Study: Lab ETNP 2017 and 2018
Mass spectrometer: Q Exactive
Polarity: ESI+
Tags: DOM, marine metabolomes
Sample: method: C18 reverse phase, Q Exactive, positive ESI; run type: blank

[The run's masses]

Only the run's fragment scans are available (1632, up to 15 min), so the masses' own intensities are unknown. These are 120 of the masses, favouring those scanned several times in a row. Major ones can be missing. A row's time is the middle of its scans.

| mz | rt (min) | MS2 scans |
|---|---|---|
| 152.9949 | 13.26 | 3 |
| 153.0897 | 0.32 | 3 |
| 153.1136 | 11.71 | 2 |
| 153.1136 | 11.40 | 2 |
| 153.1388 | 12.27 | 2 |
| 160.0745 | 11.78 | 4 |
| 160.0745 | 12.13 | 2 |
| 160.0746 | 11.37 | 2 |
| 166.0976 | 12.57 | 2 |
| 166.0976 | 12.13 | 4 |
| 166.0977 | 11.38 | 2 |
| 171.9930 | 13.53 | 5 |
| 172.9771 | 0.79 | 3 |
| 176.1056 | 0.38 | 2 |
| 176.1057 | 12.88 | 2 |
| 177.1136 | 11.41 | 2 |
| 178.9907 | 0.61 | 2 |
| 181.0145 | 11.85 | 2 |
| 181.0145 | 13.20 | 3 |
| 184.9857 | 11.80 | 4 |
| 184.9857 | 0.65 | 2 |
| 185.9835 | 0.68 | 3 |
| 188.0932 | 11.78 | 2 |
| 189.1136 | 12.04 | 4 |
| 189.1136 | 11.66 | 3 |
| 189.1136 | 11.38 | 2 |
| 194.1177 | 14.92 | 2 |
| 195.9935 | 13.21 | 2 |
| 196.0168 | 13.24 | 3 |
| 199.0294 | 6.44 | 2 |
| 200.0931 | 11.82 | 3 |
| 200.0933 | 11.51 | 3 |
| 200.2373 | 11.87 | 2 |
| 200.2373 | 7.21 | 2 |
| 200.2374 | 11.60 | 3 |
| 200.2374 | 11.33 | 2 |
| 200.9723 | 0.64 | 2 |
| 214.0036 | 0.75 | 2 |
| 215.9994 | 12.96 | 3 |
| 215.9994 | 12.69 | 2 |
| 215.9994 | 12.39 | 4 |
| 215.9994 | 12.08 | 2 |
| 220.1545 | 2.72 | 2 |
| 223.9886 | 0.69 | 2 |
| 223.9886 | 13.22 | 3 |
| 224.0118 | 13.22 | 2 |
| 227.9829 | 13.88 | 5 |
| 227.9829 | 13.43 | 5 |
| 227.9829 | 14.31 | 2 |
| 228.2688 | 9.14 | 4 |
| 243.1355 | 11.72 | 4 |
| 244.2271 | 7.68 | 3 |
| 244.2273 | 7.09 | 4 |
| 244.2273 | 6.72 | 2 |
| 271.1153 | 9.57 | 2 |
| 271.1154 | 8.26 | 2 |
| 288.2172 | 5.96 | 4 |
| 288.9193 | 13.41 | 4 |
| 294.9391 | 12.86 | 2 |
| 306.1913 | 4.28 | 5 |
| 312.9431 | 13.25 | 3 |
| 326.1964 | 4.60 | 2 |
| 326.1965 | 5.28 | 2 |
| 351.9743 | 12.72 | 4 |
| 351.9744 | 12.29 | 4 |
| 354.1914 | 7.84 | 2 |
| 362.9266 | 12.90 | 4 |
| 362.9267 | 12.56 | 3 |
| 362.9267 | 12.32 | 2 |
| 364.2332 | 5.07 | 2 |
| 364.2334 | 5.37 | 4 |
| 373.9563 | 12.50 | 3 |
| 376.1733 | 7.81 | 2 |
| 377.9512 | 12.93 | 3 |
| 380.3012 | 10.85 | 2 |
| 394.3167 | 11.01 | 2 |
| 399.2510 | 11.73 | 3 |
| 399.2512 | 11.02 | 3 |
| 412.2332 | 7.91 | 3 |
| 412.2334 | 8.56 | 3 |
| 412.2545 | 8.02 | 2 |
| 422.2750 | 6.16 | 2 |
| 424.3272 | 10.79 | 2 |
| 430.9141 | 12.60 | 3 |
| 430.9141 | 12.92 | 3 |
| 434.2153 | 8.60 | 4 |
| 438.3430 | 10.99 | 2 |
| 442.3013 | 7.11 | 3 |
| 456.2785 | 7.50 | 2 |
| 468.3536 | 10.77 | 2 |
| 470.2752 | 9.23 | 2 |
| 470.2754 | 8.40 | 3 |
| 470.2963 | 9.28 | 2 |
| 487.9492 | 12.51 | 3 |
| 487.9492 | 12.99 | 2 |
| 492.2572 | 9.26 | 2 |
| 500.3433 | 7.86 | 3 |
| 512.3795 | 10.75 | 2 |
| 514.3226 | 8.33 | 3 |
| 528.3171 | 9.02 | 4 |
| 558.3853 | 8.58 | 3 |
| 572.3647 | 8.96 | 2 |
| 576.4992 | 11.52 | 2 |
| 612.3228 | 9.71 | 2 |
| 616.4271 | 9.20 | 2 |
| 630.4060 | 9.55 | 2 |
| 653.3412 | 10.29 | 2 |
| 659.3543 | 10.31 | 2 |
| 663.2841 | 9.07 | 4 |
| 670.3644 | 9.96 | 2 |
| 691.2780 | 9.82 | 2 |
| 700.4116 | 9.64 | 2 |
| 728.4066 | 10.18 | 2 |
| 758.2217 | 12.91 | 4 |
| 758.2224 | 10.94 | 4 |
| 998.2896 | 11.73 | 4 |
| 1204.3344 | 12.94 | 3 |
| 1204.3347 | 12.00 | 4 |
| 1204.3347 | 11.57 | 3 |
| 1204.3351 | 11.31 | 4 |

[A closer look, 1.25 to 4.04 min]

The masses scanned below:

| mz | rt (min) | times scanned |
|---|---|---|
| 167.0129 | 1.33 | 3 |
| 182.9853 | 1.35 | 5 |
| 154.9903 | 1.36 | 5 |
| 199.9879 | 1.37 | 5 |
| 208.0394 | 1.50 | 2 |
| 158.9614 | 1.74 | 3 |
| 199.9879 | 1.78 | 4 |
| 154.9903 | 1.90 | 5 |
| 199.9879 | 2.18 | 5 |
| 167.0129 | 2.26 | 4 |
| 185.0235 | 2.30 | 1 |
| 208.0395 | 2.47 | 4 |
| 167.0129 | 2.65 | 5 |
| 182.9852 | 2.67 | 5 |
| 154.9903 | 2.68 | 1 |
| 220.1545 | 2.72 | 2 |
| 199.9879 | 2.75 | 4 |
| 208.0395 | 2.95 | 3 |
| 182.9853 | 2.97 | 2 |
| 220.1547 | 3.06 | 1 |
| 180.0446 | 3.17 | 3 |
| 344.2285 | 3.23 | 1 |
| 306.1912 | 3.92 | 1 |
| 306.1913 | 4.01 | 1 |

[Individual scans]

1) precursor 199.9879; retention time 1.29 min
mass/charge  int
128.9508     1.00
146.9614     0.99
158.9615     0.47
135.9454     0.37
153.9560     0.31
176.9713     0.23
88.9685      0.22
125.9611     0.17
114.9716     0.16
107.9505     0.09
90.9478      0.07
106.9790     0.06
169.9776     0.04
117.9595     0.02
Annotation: Likely inorganic or metal-containing ion. (p = 0.80)

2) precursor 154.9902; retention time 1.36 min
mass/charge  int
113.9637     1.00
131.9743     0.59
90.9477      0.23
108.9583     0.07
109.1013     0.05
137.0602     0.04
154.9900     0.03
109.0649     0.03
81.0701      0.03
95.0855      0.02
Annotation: Reads as iron adduct ion (FeC4H7N2O+). (p = 0.92)

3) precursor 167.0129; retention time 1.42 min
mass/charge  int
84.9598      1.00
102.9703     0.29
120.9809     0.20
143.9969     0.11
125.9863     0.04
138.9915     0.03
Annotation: Likely inorganic or metal-containing ion. (p = 0.80)

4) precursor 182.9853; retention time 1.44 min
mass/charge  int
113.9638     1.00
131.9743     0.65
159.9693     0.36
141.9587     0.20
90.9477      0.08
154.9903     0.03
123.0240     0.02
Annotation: Likely inorganic or metal-containing ion. (p = 0.80)

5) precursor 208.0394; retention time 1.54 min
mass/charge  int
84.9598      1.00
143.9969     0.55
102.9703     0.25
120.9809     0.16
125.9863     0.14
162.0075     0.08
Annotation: Reads as calcium adduct ion (CaC7H10N3O2+). (p = 0.80)

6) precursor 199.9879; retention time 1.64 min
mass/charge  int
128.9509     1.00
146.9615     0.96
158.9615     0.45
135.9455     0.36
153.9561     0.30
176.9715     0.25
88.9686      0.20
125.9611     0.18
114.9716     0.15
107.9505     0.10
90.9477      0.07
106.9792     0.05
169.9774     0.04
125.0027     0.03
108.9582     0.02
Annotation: Likely inorganic or metal-containing ion. (p = 0.80)

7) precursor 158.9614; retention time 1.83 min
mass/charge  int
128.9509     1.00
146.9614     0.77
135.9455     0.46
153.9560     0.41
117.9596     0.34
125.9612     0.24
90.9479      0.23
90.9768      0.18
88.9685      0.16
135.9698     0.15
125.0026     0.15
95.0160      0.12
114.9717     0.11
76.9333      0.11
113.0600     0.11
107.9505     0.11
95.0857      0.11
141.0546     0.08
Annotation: Likely salt cluster ion. (p = 0.80)

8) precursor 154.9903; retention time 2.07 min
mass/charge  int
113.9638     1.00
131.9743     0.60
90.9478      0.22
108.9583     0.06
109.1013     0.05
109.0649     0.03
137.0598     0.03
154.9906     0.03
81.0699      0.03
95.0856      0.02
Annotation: Reads as iron adduct ion (FeC4H7N2O+). (p = 0.92)

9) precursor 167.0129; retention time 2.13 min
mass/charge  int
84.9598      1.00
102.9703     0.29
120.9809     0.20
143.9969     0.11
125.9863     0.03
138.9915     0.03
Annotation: Likely inorganic or metal-containing ion. (p = 0.80)

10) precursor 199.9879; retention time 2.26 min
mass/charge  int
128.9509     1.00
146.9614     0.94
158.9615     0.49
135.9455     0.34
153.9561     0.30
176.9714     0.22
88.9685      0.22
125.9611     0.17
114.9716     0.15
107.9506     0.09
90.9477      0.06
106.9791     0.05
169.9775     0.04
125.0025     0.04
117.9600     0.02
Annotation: Likely inorganic or metal-containing ion. (p = 0.80)

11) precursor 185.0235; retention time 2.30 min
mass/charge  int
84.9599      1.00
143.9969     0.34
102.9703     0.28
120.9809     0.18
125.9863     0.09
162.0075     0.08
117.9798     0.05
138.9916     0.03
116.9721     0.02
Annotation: Reads as calcium adduct ion (CaC5H9N2O3+). (p = 0.93)

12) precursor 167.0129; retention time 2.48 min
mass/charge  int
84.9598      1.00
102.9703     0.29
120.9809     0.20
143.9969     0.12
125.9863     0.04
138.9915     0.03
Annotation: Likely inorganic or metal-containing ion. (p = 0.80)

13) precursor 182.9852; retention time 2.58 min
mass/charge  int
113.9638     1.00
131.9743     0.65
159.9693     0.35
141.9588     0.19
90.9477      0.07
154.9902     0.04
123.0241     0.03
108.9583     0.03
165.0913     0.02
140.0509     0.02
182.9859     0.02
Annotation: Likely inorganic or metal-containing ion. (p = 0.80)

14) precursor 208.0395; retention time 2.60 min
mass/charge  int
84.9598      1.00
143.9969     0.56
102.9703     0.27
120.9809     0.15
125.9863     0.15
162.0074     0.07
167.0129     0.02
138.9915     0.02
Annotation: Reads as calcium adduct ion (CaC7H10N3O2+). (p = 0.80)

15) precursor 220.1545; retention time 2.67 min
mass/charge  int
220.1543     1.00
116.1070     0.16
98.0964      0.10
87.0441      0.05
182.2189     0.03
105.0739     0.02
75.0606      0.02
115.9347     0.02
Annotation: Ion formula C10H22NO4+; adduct and structure open. (p = 0.98).
Peaks: 220.1543 C10H22NO4+ (precursor); 116.1070 C6H14NO+ loss of C4H8O3; 98.0964 C6H12N+ loss of C4H10O4; 87.0441 C4H7O2+ loss of C6H15NO2

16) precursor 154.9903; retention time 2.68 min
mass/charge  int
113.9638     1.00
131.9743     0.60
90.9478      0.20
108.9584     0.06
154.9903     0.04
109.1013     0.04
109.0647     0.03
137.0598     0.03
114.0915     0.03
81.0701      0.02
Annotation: Reads as iron adduct ion (FeC4H7N2O+). (p = 0.92)

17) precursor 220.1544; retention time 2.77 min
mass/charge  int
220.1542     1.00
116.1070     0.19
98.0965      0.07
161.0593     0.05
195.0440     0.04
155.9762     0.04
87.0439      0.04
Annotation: Ion formula C10H22NO4+; adduct and structure open. (p = 0.98).
Peaks: 220.1542 C10H22NO4+ (precursor); 116.1070 C6H14NO+ loss of C4H8O3; 98.0965 C6H12N+ loss of C4H10O4; 87.0439 C4H7O2+ loss of C6H15NO2

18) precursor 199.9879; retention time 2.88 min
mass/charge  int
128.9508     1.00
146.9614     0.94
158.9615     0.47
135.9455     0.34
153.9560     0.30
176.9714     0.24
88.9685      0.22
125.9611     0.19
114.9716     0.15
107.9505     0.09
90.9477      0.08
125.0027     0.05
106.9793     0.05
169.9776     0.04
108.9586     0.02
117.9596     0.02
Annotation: Likely inorganic or metal-containing ion. (p = 0.80)

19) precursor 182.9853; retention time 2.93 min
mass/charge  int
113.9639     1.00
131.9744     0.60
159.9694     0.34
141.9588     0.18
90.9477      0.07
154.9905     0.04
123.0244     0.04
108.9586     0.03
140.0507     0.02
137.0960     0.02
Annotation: Likely inorganic or metal-containing ion. (p = 0.80)

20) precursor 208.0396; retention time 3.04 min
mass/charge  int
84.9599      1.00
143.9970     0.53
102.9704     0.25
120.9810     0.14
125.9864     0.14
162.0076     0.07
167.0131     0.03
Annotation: Reads as calcium adduct ion (CaC7H10N3O2+). (p = 0.80)

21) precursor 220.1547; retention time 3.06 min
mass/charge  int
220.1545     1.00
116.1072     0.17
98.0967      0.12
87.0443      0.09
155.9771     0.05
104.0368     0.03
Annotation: Likely formula C10H21NO4 ([M+H]+, ion C10H22NO4+). (p = 0.72).
Peaks: 220.1545 C10H22NO4+ (precursor); 116.1072 C6H14NO+ loss of C4H8O3; 98.0967 C6H12N+ loss of C4H10O4; 87.0443 C4H7O2+ loss of C6H15NO2
Chance of each structure for C10H21NO4 [M+H]+: Miglustat, CCCCN1CC(O)C(O)C(O)C1CO: 8%; CCC(O)CN(CCO)CCCC(=O)O (in silico): 6%; 4-hydroxy-N,N-bis(2-hydroxypropyl)butanamide, CC(O)CN(CC(C)O)C(=O)CCCO: 3%; something else: 83%

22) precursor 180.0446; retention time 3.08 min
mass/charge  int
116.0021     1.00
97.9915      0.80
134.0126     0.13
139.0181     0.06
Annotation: Reads as calcium adduct ion (CaC6H10N3O+). (p = 0.90)

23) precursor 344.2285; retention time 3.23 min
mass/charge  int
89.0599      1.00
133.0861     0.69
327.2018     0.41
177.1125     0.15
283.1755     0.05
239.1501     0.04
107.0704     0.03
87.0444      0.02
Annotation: [M+NH4]+ of C14H30O8: heptaethylene glycol, OCCOCCOCCOCCOCCOCCOCCO. (p = 0.96).
Peaks: 327.2018 C14H31O8+ loss of NH3; 283.1755 C12H27O7+ from *OCCOCCOCCOCCOCCOCCO; 239.1501 C10H23O6+ from *OCCOCCOCCOCCOCCO; 177.1125 C8H17O4+ from *CCOCCOCCOCCO; 133.0861 C6H13O3+ from *CCOCCOCCO; 89.0599 C4H9O2+ from *CCOCCO
Chance of each structure for C14H30O8 [M+NH4]+: heptaethylene glycol, OCCOCCOCCOCCOCCOCCOCCO: 96%; something else: 4%

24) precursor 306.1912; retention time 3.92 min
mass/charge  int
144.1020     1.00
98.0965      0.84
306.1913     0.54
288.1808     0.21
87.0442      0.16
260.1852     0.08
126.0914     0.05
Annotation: Likely formula C14H27NO6 ([M+H]+, ion C14H28NO6+). (p = 0.97).
Peaks: 306.1913 C14H28NO6+ (precursor); 288.1808 C14H26NO5+ loss of H2O; 260.1852 C13H26NO4+ loss of CH2O2; 144.1020 C7H14NO2+ loss of C7H14O4; 126.0914 C7H12NO+ loss of C7H16O5; 98.0965 C6H12N+; 87.0442 C4H7O2+

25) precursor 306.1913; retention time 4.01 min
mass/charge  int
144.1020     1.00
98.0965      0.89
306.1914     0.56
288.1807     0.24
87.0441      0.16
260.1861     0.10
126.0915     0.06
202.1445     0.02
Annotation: Likely formula C14H27NO6 ([M+H]+, ion C14H28NO6+). (p = 0.98).
Peaks: 306.1914 C14H28NO6+ (precursor); 288.1807 C14H26NO5+ loss of H2O; 260.1861 C13H26NO4+ loss of CH2O2; 144.1020 C7H14NO2+ loss of C7H14O4; 126.0915 C7H12NO+ loss of C7H16O5; 98.0965 C6H12N+; 87.0441 C4H7O2+

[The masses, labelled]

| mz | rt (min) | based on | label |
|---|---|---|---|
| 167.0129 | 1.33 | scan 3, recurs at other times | probably an inorganic or metal-containing ion (perhaps background, or a peak's tail) |
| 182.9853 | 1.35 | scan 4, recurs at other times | probably an inorganic or metal-containing ion (perhaps background, or a peak's tail) |
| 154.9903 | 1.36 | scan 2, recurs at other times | probably an iron adduct ion (perhaps background, or a peak's tail) |
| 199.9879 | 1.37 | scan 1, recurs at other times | probably an inorganic or metal-containing ion (perhaps background, or a peak's tail) |
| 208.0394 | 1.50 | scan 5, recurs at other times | probably a calcium adduct ion (perhaps background, or a peak's tail) |
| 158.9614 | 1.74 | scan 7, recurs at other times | probably a salt cluster ion (perhaps background, or a peak's tail) |
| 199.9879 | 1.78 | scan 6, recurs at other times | probably an inorganic or metal-containing ion (perhaps background, or a peak's tail) |
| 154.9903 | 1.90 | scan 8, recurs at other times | probably an iron adduct ion (perhaps background, or a peak's tail) |
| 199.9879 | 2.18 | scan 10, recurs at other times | probably an inorganic or metal-containing ion (perhaps background, or a peak's tail) |
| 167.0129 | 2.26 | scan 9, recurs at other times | probably an inorganic or metal-containing ion (perhaps background, or a peak's tail) |
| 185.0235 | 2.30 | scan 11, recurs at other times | probably a calcium adduct ion (perhaps background, or a peak's tail) |
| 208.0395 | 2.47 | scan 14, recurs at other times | probably a calcium adduct ion (perhaps background, or a peak's tail) |
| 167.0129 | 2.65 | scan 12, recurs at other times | probably an inorganic or metal-containing ion (perhaps background, or a peak's tail) |
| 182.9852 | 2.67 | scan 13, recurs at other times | probably an inorganic or metal-containing ion (perhaps background, or a peak's tail) |
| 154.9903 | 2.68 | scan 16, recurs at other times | probably an iron adduct ion (perhaps background, or a peak's tail) |
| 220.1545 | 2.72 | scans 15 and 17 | C10H22NO4+ |
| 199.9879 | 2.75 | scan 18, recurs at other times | probably an inorganic or metal-containing ion (perhaps background, or a peak's tail) |
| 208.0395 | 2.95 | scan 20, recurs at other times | probably a calcium adduct ion (perhaps background, or a peak's tail) |
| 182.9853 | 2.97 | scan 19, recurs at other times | probably an inorganic or metal-containing ion (perhaps background, or a peak's tail) |
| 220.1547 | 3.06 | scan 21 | probably C10H21NO4 [M+H]+ |
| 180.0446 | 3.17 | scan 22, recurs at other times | probably a calcium adduct ion (perhaps background, or a peak's tail) |
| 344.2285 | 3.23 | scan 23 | heptaethylene glycol, C14H30O8 [M+NH4]+, usually a lab contaminant |
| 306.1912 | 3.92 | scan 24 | probably C14H27NO6 [M+H]+ |
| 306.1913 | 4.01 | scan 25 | probably C14H27NO6 [M+H]+ |